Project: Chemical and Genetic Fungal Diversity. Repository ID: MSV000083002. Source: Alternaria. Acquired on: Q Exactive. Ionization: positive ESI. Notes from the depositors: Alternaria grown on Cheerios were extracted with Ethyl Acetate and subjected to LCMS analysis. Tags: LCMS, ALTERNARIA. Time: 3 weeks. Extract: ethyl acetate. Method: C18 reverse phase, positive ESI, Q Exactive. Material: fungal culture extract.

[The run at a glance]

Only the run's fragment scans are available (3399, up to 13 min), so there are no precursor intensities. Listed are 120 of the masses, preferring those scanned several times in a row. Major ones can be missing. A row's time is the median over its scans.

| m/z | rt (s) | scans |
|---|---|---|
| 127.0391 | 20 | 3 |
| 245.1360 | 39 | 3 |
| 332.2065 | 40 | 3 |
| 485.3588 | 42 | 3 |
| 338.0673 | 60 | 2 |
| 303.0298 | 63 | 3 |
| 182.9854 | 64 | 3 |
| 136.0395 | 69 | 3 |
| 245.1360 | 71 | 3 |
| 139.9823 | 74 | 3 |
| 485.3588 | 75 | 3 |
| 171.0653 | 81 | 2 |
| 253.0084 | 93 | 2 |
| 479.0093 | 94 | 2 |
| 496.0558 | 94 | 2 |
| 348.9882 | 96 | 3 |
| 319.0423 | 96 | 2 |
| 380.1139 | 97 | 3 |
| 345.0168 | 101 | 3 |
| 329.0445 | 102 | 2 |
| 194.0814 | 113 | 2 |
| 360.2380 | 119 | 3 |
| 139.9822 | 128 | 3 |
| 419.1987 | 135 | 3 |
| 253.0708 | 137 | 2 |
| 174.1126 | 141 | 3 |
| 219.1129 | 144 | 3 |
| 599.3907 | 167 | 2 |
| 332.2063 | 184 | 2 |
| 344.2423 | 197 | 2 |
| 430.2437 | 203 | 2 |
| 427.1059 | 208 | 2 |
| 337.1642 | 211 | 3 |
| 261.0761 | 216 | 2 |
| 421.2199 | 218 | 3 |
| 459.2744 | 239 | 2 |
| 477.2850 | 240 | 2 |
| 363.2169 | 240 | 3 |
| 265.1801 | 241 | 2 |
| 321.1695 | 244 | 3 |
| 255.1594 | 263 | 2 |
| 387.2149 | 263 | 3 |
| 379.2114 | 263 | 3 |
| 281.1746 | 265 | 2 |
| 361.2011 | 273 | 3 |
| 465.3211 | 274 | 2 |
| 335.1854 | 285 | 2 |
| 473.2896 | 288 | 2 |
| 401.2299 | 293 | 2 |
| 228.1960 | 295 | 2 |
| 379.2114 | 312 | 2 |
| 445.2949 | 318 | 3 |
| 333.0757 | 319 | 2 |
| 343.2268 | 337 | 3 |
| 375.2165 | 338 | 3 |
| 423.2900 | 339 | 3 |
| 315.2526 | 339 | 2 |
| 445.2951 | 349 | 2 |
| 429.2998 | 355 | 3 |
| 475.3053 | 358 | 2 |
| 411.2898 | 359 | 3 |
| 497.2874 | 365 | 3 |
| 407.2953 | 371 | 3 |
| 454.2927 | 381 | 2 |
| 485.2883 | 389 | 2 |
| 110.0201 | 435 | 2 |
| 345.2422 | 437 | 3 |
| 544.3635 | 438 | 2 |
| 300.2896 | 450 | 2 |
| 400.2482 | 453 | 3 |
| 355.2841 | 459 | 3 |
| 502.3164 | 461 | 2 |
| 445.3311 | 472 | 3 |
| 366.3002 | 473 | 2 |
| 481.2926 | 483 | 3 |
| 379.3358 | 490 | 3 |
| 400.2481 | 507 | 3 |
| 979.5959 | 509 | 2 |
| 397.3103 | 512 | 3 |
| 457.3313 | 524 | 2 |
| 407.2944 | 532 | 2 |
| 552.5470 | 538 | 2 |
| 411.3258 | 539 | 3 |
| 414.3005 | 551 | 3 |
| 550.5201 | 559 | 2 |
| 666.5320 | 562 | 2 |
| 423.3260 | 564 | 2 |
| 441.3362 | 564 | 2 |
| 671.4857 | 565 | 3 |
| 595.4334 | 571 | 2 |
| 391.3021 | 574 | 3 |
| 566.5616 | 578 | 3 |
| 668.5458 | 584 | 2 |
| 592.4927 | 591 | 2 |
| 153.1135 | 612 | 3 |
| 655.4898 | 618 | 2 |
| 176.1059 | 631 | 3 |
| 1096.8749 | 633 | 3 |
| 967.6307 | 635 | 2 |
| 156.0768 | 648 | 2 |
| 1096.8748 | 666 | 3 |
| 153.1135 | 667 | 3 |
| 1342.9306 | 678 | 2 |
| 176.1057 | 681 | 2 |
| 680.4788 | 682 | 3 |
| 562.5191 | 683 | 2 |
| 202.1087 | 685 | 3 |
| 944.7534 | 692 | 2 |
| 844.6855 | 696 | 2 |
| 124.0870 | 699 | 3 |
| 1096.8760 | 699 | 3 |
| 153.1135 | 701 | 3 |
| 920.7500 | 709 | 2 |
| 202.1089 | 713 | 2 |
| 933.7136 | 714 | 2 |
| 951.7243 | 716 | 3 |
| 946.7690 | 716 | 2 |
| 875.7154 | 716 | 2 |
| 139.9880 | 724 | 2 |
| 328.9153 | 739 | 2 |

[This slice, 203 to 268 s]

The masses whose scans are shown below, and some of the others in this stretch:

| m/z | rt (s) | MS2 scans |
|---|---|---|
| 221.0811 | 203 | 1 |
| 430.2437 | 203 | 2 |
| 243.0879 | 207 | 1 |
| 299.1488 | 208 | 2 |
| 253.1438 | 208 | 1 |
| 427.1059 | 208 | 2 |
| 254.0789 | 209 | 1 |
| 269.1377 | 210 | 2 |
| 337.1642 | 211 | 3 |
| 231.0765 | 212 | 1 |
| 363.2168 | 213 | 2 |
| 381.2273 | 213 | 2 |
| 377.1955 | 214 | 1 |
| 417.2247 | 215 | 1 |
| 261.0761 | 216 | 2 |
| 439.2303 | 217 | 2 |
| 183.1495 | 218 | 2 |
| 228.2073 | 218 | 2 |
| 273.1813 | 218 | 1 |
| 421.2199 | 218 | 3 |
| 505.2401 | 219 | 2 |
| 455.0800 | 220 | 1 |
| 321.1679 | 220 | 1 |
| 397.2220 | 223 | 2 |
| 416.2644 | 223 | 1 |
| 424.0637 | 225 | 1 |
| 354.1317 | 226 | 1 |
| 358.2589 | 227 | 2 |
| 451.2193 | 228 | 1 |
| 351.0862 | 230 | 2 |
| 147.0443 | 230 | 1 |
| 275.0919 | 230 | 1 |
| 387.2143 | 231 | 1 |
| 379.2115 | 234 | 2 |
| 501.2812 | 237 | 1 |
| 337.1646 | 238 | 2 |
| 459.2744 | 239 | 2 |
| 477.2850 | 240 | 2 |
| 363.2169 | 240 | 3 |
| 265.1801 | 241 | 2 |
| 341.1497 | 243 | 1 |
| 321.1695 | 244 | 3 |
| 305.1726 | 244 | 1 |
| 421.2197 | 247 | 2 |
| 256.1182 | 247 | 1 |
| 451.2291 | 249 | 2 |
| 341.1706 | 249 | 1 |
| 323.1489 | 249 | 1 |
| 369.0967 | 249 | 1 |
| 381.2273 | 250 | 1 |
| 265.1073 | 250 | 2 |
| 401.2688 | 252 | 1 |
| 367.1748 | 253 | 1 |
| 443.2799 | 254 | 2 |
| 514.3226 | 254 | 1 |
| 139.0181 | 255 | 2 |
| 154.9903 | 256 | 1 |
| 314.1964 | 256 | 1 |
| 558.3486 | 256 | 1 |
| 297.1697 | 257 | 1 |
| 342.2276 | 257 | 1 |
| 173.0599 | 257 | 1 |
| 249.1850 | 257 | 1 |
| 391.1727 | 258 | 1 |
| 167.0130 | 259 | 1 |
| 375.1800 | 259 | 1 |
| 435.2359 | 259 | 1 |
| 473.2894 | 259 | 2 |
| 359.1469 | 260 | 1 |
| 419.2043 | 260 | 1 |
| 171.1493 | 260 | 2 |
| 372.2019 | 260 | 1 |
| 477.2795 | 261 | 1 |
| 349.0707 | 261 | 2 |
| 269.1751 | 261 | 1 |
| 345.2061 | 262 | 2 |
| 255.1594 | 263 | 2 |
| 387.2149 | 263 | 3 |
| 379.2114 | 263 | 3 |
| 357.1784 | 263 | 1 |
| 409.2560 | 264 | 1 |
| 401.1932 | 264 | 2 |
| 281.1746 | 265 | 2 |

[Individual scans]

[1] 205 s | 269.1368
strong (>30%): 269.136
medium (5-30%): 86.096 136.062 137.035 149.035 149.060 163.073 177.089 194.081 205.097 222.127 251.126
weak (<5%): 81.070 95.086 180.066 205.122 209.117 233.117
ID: Neutral losses: H2O to 251.126, C2H4O2 to 209.117. Low-mass fragments fit 136.062 C5H6N5+, 95.086 C7H11+, 86.096 C5H12N+, 81.070 C6H9+.

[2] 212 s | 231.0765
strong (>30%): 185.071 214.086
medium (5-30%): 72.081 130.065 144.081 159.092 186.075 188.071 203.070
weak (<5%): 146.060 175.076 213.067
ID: The ion is C12H11N2O3+. (p = 0.96).
Annotated peaks:
130.065 C9H8N+ (loss of C3H3NO3)
144.081 C10H10N+ (loss of C2HNO3)
159.092 C10H11N2+ (loss of C2O3)
175.076 C11H11O2+ (loss of CN2O)
185.071 C11H9N2O+ (loss of CH2O2)
188.071 C11H10NO2+ (loss of HNCO)

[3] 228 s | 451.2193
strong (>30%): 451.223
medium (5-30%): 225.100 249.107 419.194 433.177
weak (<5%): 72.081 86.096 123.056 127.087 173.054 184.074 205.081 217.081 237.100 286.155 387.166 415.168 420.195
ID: Neutral losses: CH4O to 419.194. Low-mass fragments fit 127.087 C6H11N2O+, 123.056 C6H7N2O+, 86.096 C5H12N+, 72.081 C4H10N+.

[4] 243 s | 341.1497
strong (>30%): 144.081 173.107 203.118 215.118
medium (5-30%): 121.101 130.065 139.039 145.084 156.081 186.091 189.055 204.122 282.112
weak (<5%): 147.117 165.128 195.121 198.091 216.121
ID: C19H21N2O4+; most likely C19H20N2O4 as [M+H]+. No structure assigned. (p = 0.99). Class: Indoles and derivatives.
Annotated peaks:
130.065 C9H8N+
139.039 C7H7O3+
144.081 C10H10N+ (loss of C9H11NO4)
147.117 C11H15+ (loss of C8H6N2O4)
156.081 C11H10N+ (loss of C8H11NO4)
165.128 C11H17O+ (loss of C8H4N2O3)
173.107 C11H13N2+ (loss of C8H8O4)
186.091 C12H12NO+ (loss of C7H9NO3)
189.055 C11H9O3+ (loss of C8H12N2O)
198.091 C13H12NO+ (loss of C6H9NO3)
203.118 C12H15N2O+ (loss of C7H6O3)
215.118 C13H15N2O+ (loss of C6H6O3)
282.112 C17H16NO3+ (loss of C2H5NO)

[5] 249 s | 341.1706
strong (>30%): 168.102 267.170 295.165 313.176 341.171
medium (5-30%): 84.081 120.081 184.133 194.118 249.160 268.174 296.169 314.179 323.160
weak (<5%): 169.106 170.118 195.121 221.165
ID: C16H25N2O6+; most likely C16H24N2O6 as [M+H]+. No structure assigned. (p = 0.87).
Annotated peaks:
84.081 C5H10N+
120.081 C8H10N+
168.102 C9H14NO2+ (loss of C7H11NO4)
170.118 C9H16NO2+ (loss of C7H9NO4)
184.133 C10H18NO2+ (loss of C6H7NO4)
194.118 C11H16NO2+ (loss of C5H9NO4)
221.165 C13H21N2O+ (loss of C3H4O5)
249.160 C14H21N2O2+ (loss of C2H4O4)
267.170 C14H23N2O3+ (loss of C2H2O3)
295.165 C15H23N2O4+ (loss of CH2O2)
313.176 C15H25N2O5+ (loss of CO)
323.160 C16H23N2O5+ (loss of H2O)
341.171 precursor

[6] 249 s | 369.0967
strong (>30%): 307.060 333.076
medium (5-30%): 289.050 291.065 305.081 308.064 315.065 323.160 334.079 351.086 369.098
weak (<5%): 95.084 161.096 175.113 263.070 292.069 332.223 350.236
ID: C20H17O7+; most likely C20H16O7 as [M+H]+. No structure assigned. (p = 0.83).
Ranked candidates for C20H16O7 [M+H]+:
CC(=O)C1(O)Cc2c(O)c3c(c(O)c2C(O)C1)C(=O)c1ccccc1C3=O 31%
COc1cccc2c1C(=O)C1=C(C2=O)c2c(O)cc(CO)cc2C(O)C1O 8%
6-epi-stemphytriol, O=C1CC(O)C2c3c(ccc(O)c31)-c1ccc(O)c3c1C2(O)C(O)CC3=O 4%
something else 57%
Annotated peaks:
263.070 C17H11O3+ (loss of C3H6O4)
291.065 C18H11O4+ (loss of C2H6O3)
305.081 C19H13O4+ (loss of CH2O2 + H2O)
307.060 C18H11O5+ (loss of C2H6O2)
315.065 C20H11O4+ (loss of 3 H2O)
333.076 C20H13O5+ (loss of 2 H2O)
351.086 C20H15O6+ (loss of H2O)
369.098 precursor

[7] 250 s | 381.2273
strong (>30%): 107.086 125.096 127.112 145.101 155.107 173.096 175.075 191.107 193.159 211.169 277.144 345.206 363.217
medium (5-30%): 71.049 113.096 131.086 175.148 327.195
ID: The ion is C21H33O6+. (p = 0.99).
Annotated peaks:
71.049 C4H7O+
107.086 C8H11+
113.096 C7H13O+
125.096 C8H13O+
127.112 C8H15O+
131.086 C10H11+
145.101 C11H13+
155.107 C9H15O2+
173.096 C12H13O+
175.075 C11H11O2+
175.148 C13H19+
191.107 C12H15O2+ (loss of C9H18O4)
193.159 C13H21O+ (loss of C8H12O5)
211.169 C13H23O2+ (loss of C8H10O4)
277.144 C16H21O4+ (loss of C5H12O2)
327.195 C21H27O3+ (loss of 3 H2O)
345.206 C21H29O4+ (loss of 2 H2O)
363.217 C21H31O5+ (loss of H2O)

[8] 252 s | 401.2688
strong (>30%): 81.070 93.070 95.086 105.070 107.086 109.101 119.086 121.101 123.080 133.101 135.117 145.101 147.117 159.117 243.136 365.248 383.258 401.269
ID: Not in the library, but it fragments like terpestacin (CC1=CCC2(C)C(=O)C(=O)C(=C(C)CO)C2CCC(C)C(O)CCC(C)=CCC1) offset by -2.0157 = -H2. Likely C25H36O4, observed as [M+H]+. Most simply two fewer hydrogens (one more ring or double bond), position undetermined. The scaffold is a hypothesis.
Annotated peaks:
81.070 C6H9+
93.070 C7H9+
95.086 C7H11+
105.070 C8H9+
107.086 C8H11+
109.101 C8H13+
119.086 C9H11+
123.080 C8H11O+
133.101 C10H13+
135.117 C10H15+
145.101 C11H13+
147.117 C11H15+
159.117 C12H15+
365.248 C25H33O2+ (loss of 2 H2O)
383.258 C25H35O3+ (loss of H2O)
401.269 precursor

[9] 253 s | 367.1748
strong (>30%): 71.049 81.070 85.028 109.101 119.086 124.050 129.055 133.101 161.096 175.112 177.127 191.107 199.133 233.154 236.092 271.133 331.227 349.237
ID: C19H27O7+; most likely C19H26O7 as [M+H]+. No structure assigned. (p = 0.80).
Annotated peaks:
71.049 C4H7O+
81.070 C6H9+
85.028 C4H5O2+
109.101 C8H13+
119.086 C9H11+
129.055 C6H9O3+
133.101 C10H13+
161.096 C11H13O+
175.112 C12H15O+ (loss of C7H12O6)
177.127 C12H17O+ (loss of C7H10O6)
191.107 C12H15O2+ (loss of C7H12O5)
199.133 C11H19O3+ (loss of C8H8O4)
233.154 C15H21O2+ (loss of C4H6O5)
271.133 C17H19O3+

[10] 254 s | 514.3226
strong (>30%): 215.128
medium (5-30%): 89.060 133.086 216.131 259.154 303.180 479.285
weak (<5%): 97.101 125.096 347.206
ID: C23H48NO11+; most likely C23H44O11 as [M+NH4]+. No structure assigned. (p = 0.88).
Ranked candidates for C23H44O11 [M+NH4]+:
O=C(O)CCCCCCCC(=O)OCCOCCOCCOCCOCCOCCOCCO (in silico) 15%
O=C(CCCCCCCC(=O)OCCOCCOCCOCCO)OCCOCCOCCO (in silico) 7%
something else 78%
Annotated peaks:
89.060 C4H9O2+
125.096 C8H13O+
133.086 C6H13O3+
215.128 C11H19O4+
259.154 C13H23O5+
479.285 C23H43O10+ (loss of H2O + NH3)

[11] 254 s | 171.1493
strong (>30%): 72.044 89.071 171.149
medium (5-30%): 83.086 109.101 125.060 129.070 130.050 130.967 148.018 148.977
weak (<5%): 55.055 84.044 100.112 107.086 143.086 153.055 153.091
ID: C9H19N2O+; most likely C9H18N2O as [M+H]+. No structure assigned. (p = 0.85).
Annotated peaks:
55.055 C4H7+ (loss of C5H12N2O)
72.044 C3H6NO+ (loss of C6H13N)
83.086 C6H11+ (loss of C3H8N2O)
84.044 C4H6NO+ (loss of C5H13N)
89.071 C3H9N2O+ (loss of C6H10)
100.112 C6H14N+ (loss of C3H5NO)
107.086 C8H11+
109.101 C8H13+ (loss of CH6N2O)
171.149 precursor

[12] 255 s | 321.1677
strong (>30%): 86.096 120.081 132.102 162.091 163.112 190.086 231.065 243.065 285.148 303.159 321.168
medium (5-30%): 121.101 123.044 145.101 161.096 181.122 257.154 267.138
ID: Low-mass fragments fit 163.112 C11H15O+, 145.101 C11H13+, 132.102 C6H14NO2+, 123.044 C7H7O2+, 120.081 C8H10N+, 86.096 C5H12N+.

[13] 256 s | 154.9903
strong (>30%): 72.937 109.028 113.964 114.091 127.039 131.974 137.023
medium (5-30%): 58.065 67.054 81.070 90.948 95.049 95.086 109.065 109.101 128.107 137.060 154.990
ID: Probably not a sample metabolite as such: iron adduct ion, FeC4H7N2O+. (p = 0.93)

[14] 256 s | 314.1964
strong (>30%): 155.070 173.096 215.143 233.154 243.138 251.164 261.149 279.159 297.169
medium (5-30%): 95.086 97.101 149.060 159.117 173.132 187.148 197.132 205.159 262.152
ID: C16H28NO5+; most likely C16H24O5 as [M+NH4]+. No structure assigned. (p = 0.99).
Annotated peaks:
95.086 C7H11+
97.101 C7H13+
149.060 C9H9O2+
155.070 C8H11O3+ (loss of C8H17NO2)
159.117 C12H15+
173.132 C13H17+
187.148 C14H19+
197.132 C15H17+
205.159 C14H21O+ (loss of C2H7NO4)
215.143 C15H19O+
233.154 C15H21O2+
243.138 C16H19O2+
251.164 C15H23O3+ (loss of CH5NO2)
261.149 C16H21O3+ (loss of 2 H2O + NH3)
279.159 C16H23O4+ (loss of H2O + NH3)
297.169 C16H25O5+ (loss of NH3)

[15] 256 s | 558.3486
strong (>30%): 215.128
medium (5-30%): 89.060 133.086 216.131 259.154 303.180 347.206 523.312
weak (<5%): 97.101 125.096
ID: C25H52NO12+; most likely C25H48O12 as [M+NH4]+. No structure assigned. (p = 1.00).
Ranked candidates for C25H48O12 [M+NH4]+:
O=C(O)CCCCCCCC(=O)OCCOCCOCCOCCOCCOCCOCCOCCO (in silico) 13%
O=C(CCCCCCCC(=O)OCCOCCOCCOCCO)OCCOCCOCCOCCO (in silico) 9%
something else 78%
Annotated peaks:
89.060 C4H9O2+
125.096 C8H13O+
133.086 C6H13O3+
215.128 C11H19O4+
259.154 C13H23O5+
303.180 C15H27O6+
523.312 C25H47O11+ (loss of H2O + NH3)

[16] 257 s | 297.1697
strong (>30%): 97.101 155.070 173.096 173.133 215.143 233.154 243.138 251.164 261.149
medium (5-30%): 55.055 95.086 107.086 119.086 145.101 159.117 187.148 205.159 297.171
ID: Comes out with scan 14, and together they fit one molecule, C16H24O5, as [M+NH4]+ there and [M+H]+ here. The ion is then C16H25O5+.
Annotated peaks:
55.055 C4H7+
95.086 C7H11+
97.101 C7H13+
107.086 C8H11+ (loss of C8H14O5)
119.086 C9H11+ (loss of C7H14O5)
145.101 C11H13+ (loss of C5H12O5)
155.070 C8H11O3+ (loss of C8H14O2)
159.117 C12H15+ (loss of C4H10O5)
173.133 C13H17+ (loss of C3H8O5)
187.148 C14H19+ (loss of C2H6O5)
205.159 C14H21O+ (loss of C2H4O4)
215.143 C15H19O+
233.154 C15H21O2+ (loss of CH2O2 + H2O)
243.138 C16H19O2+ (loss of 3 H2O)
251.164 C15H23O3+ (loss of CH2O2)
261.149 C16H21O3+ (loss of 2 H2O)
297.171 precursor

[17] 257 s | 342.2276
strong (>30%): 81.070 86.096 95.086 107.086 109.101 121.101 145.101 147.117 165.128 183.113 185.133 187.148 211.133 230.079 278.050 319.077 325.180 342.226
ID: Ion formula probably C18H32NO5+. (p = 0.63).
Annotated peaks:
81.070 C6H9+
95.086 C7H11+
107.086 C8H11+
109.101 C8H13+
145.101 C11H13+
147.117 C11H15+ (loss of C7H17NO5)
165.128 C11H17O+ (loss of C7H15NO4)
185.133 C14H17+
187.148 C14H19+
211.133 C12H19O3+ (loss of C6H13NO2)
342.226 precursor

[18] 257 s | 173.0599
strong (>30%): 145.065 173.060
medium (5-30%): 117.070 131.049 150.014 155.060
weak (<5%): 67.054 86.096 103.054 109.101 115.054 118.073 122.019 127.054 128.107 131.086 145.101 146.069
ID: The ion is C11H9O2+. (p = 1.00).
Annotated peaks:
103.054 C8H7+ (loss of C3H2O2)
115.054 C9H7+ (loss of C2H2O2)
117.070 C9H9+ (loss of C2O2)
131.049 C9H7O+ (loss of C2H2O)
145.065 C10H9O+ (loss of CO)
173.060 precursor

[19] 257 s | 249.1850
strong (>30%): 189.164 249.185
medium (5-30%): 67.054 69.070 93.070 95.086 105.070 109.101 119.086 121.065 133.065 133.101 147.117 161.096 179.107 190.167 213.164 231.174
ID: The ion is C16H25O2+. (p = 1.00).
Annotated peaks:
67.054 C5H7+ (loss of C11H18O2)
69.070 C5H9+ (loss of C11H16O2)
93.070 C7H9+ (loss of C9H16O2)
95.086 C7H11+ (loss of C9H14O2)
105.070 C8H9+ (loss of C8H16O2)
109.101 C8H13+ (loss of C8H12O2)
119.086 C9H11+ (loss of C7H14O2)
121.065 C8H9O+ (loss of C8H16O)
133.065 C9H9O+ (loss of C7H16O)
133.101 C10H13+ (loss of C6H12O2)
147.117 C11H15+ (loss of C5H10O2)
161.096 C11H13O+ (loss of C5H12O)
179.107 C11H15O2+ (loss of C5H10)
189.164 C14H21+ (loss of C2H4O2)
213.164 C16H21+ (loss of 2 H2O)
231.174 C16H23O+ (loss of H2O)
249.185 precursor

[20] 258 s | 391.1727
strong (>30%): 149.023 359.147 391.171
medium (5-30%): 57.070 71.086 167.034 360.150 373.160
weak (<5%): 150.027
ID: Tentative formulas, best first: C19H28NaO7+, score 0.54. Top candidate: [M+Na]+ of C19H28O7. Under C19H28NaO7+: fragments: 359.147 C18H24NaO6+, 167.034 C8H7O4+, 149.023 C8H5O3+, 71.086 C5H11+, 57.070 C4H9+. Neutral losses: CH4O to 359.147.

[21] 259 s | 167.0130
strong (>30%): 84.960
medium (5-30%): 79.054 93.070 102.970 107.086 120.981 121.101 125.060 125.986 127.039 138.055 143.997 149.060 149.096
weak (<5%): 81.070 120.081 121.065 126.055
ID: Likely inorganic or metal-containing ion. A better scan would help confirm this. (p = 0.78)

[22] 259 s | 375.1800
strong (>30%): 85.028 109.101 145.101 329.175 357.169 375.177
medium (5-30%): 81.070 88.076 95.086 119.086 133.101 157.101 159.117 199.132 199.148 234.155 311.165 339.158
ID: Neutral losses: H2O to 357.169, 2 H2O to 339.158, CH2O2 to 329.175, C6H8O6 to 199.148. Low-mass fragments fit 159.117 C12H15+, 157.101 C12H13+, 145.101 C11H13+, 133.101 C10H13+, 119.086 C9H11+, 109.101 C8H13+, 95.086 C7H11+, 88.076 C4H10NO+, 85.028 C4H5O2+, 81.070 C6H9+.

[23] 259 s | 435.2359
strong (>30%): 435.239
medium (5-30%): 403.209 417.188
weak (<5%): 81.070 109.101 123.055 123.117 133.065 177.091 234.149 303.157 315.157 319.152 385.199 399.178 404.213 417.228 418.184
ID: Neutral losses: CH4O to 403.209. Low-mass fragments fit 123.117 C9H15+.

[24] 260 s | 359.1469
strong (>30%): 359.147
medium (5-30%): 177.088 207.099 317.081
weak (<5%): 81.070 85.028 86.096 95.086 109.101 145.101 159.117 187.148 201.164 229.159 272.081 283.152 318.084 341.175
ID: C18H24NaO6+; most likely C18H24O6 as [M+Na]+. No structure assigned. A better scan would help confirm this. (p = 0.74).
Annotated peaks:
81.070 C6H9+
85.028 C4H5O2+
95.086 C7H11+
109.101 C8H13+
145.101 C11H13+
159.117 C12H15+
177.088 C9H14NaO2+ (loss of C9H10O4)
187.148 C14H19+ (loss of C4H5NaO6)
201.164 C15H21+ (loss of C3H3NaO6)
207.099 C10H16NaO3+ (loss of C8H8O3)
229.159 C16H21O+ (loss of C2H3NaO5)
359.147 precursor

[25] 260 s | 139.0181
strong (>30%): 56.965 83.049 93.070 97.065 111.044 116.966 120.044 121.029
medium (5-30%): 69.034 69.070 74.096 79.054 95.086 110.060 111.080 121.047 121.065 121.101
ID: Probably not a sample metabolite as such: calcium adduct ion, CaC4H7N2O+. A better scan would help confirm this. (p = 0.77)

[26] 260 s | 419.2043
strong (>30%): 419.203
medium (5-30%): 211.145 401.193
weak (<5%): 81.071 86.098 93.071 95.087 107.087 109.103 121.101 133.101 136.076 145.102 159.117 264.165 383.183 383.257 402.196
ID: C21H32NaO7+; most likely C21H32O7 as [M+Na]+. No structure assigned. A better scan would help confirm this. (p = 0.90).
Annotated peaks:
133.101 C10H13+
145.102 C11H13+
159.117 C12H15+
401.193 C21H30NaO6+ (loss of H2O)
419.203 precursor

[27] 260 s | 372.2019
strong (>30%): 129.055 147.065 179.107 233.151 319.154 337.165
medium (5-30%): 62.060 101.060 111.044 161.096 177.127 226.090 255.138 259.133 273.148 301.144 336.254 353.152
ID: The ion is C18H30NO7+. (p = 0.99).
Annotated peaks:
101.060 C5H9O2+
111.044 C6H7O2+
129.055 C6H9O3+
147.065 C6H11O4+
161.096 C11H13O+
177.127 C12H17O+ (loss of C6H13NO6)
179.107 C11H15O2+ (loss of C7H15NO5)
255.138 C17H19O2+
259.133 C16H19O3+
273.148 C17H21O3+
301.144 C18H21O4+
319.154 C18H23O5+ (loss of 2 H2O + NH3)
337.165 C18H25O6+ (loss of H2O + NH3)

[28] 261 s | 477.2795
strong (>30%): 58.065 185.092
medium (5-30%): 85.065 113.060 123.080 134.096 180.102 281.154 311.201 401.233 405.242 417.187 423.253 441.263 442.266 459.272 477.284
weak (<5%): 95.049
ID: Tentative formulas, best first: C22H41N2O9+, score 0.13. Low-mass fragments fit 134.096 C9H12N+, 123.080 C8H11O+, 113.060 C6H9O2+, 85.065 C5H9O+, 58.065 C3H8N+.

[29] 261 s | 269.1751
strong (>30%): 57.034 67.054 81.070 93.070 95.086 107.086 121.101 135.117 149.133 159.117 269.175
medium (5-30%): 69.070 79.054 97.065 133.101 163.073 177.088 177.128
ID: The ion is C15H25O4+. (p = 1.00).
Annotated peaks:
57.034 C3H5O+
67.054 C5H7+
69.070 C5H9+
79.054 C6H7+ (loss of C9H18O4)
81.070 C6H9+ (loss of C9H16O4)
93.070 C7H9+ (loss of C8H16O4)
95.086 C7H11+ (loss of C8H14O4)
97.065 C6H9O+ (loss of C9H16O3)
107.086 C8H11+ (loss of C7H14O4)
133.101 C10H13+ (loss of C5H12O4)
135.117 C10H15+ (loss of C5H10O4)
149.133 C11H17+ (loss of C4H8O4)
159.117 C12H15+
177.128 C12H17O+ (loss of C3H8O3)
269.175 precursor

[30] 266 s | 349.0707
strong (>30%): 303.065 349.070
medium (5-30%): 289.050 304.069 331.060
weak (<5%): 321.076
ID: C20H13O6+; most likely C20H12O6 as [M+H]+. No structure assigned. (p = 0.86).
Ranked candidates for C20H12O6 [M+H]+:
O=c1ccc2c3c4c(c(O)cc3c3ccc(O)c1c3-2)C(O)C1OC1C=4O 18%
Daldinone B, O=C1C(O)c2c(O)cc3c(c2C2OC12)-c1ccc(O)c2c(O)ccc-3c12 4%
Altertoxin III, O=C1c2c(O)ccc3c2C(c2ccc(O)c4c2C3C2OC2C4=O)C2OC12 4%
O=C1c2c(O)ccc3c2C(C2OC12)C1c2c-3ccc(O)c2C(=O)C2OC21 (in silico) 4%
something else 70%
Annotated peaks:
303.065 C19H11O4+ (loss of CH2O2)
321.076 C19H13O5+ (loss of CO)
331.060 C20H11O5+ (loss of H2O)
349.070 precursor

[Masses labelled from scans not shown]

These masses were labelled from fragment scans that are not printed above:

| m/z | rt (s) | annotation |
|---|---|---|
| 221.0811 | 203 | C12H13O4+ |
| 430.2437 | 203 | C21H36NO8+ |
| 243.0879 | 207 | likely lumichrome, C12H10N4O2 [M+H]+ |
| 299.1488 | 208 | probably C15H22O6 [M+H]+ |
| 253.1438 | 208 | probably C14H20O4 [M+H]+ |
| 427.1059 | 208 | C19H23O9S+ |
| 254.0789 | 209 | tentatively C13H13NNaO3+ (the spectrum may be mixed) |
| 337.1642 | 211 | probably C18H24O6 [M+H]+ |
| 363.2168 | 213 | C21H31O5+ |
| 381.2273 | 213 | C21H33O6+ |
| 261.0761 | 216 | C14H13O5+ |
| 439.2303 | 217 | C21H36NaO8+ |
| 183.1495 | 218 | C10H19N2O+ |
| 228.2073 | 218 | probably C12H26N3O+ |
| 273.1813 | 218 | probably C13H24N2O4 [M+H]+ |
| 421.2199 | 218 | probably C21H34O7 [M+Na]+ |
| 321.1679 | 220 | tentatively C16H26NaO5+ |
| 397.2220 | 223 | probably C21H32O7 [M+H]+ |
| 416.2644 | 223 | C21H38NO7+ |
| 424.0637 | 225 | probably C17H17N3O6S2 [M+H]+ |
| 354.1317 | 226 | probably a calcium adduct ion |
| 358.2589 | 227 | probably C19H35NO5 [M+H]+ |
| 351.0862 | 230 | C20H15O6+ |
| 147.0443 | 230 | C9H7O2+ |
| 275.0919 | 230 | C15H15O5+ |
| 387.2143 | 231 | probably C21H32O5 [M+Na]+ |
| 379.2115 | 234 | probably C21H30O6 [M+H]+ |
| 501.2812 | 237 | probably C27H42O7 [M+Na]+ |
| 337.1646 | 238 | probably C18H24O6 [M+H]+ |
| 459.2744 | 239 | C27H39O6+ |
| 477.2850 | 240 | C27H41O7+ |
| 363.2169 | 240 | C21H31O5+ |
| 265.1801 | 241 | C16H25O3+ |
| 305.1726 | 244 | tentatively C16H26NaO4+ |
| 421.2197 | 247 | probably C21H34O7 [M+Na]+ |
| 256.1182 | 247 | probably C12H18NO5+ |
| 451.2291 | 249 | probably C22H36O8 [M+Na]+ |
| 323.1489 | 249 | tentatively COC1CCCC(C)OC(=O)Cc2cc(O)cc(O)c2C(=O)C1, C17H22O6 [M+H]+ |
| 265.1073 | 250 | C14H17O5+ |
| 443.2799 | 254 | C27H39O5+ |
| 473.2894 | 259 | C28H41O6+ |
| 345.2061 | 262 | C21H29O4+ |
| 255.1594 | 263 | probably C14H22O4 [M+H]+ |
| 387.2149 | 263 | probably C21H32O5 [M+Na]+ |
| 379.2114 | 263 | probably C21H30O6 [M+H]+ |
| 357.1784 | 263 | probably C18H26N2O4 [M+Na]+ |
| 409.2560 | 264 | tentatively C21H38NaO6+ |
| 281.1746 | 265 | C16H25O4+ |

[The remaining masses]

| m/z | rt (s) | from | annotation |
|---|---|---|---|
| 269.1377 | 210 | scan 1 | no label |
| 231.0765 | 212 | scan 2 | C12H11N2O3+ |
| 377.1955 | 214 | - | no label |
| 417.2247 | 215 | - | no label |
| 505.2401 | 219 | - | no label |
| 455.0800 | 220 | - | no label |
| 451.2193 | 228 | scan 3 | no label |
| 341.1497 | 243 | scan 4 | probably C19H20N2O4 [M+H]+ |
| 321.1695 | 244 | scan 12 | no label |
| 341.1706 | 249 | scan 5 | probably C16H24N2O6 [M+H]+ |
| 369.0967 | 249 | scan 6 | probably C20H16O7 [M+H]+ |
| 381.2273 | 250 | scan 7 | C21H33O6+ |
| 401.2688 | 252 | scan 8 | probably C25H36O4 [M+H]+ |
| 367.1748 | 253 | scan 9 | probably C19H26O7 [M+H]+ |
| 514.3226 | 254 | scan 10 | probably C23H44O11 [M+NH4]+ |
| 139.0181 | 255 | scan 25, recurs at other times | probably a calcium adduct ion (perhaps background, or a peak's tail) |
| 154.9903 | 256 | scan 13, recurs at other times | probably an iron adduct ion (perhaps background, or a peak's tail) |
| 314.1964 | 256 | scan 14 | probably C16H24O5 [M+NH4]+ |
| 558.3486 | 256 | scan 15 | probably C25H48O12 [M+NH4]+ |
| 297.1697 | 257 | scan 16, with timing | probably [M+H]+ of the molecule that gives 314.1964 (C16H24O5) |
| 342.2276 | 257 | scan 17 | tentatively C18H32NO5+ |
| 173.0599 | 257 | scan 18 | C11H9O2+ |
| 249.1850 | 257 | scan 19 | C16H25O2+ |
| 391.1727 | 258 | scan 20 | no label |
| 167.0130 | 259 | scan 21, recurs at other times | probably an inorganic or metal-containing ion (perhaps background, or a peak's tail) |
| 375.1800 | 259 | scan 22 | no label |
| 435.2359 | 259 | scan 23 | no label |
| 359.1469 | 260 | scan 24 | probably C18H24O6 [M+Na]+ |
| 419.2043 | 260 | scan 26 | probably C21H32O7 [M+Na]+ |
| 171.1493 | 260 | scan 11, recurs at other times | probably C9H18N2O [M+H]+ (perhaps background, or a peak's tail) |
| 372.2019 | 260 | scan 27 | C18H30NO7+ |
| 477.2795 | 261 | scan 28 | no label |
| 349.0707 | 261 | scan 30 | probably C20H12O6 [M+H]+ |
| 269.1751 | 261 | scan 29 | C15H25O4+ |
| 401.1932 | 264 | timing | probably [M+Na]+ of the molecule that gives 379.2114 (C21H30O6) |

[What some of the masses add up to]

- At 256 s, 2 masses probably come from one molecule, C16H24O5: 314.1964 [M+NH4]+ and 297.1697 [M+H]+.
- At 263 s, 2 masses probably come from one molecule, C21H30O6: 379.2114 [M+H]+ and 401.1932 [M+Na]+.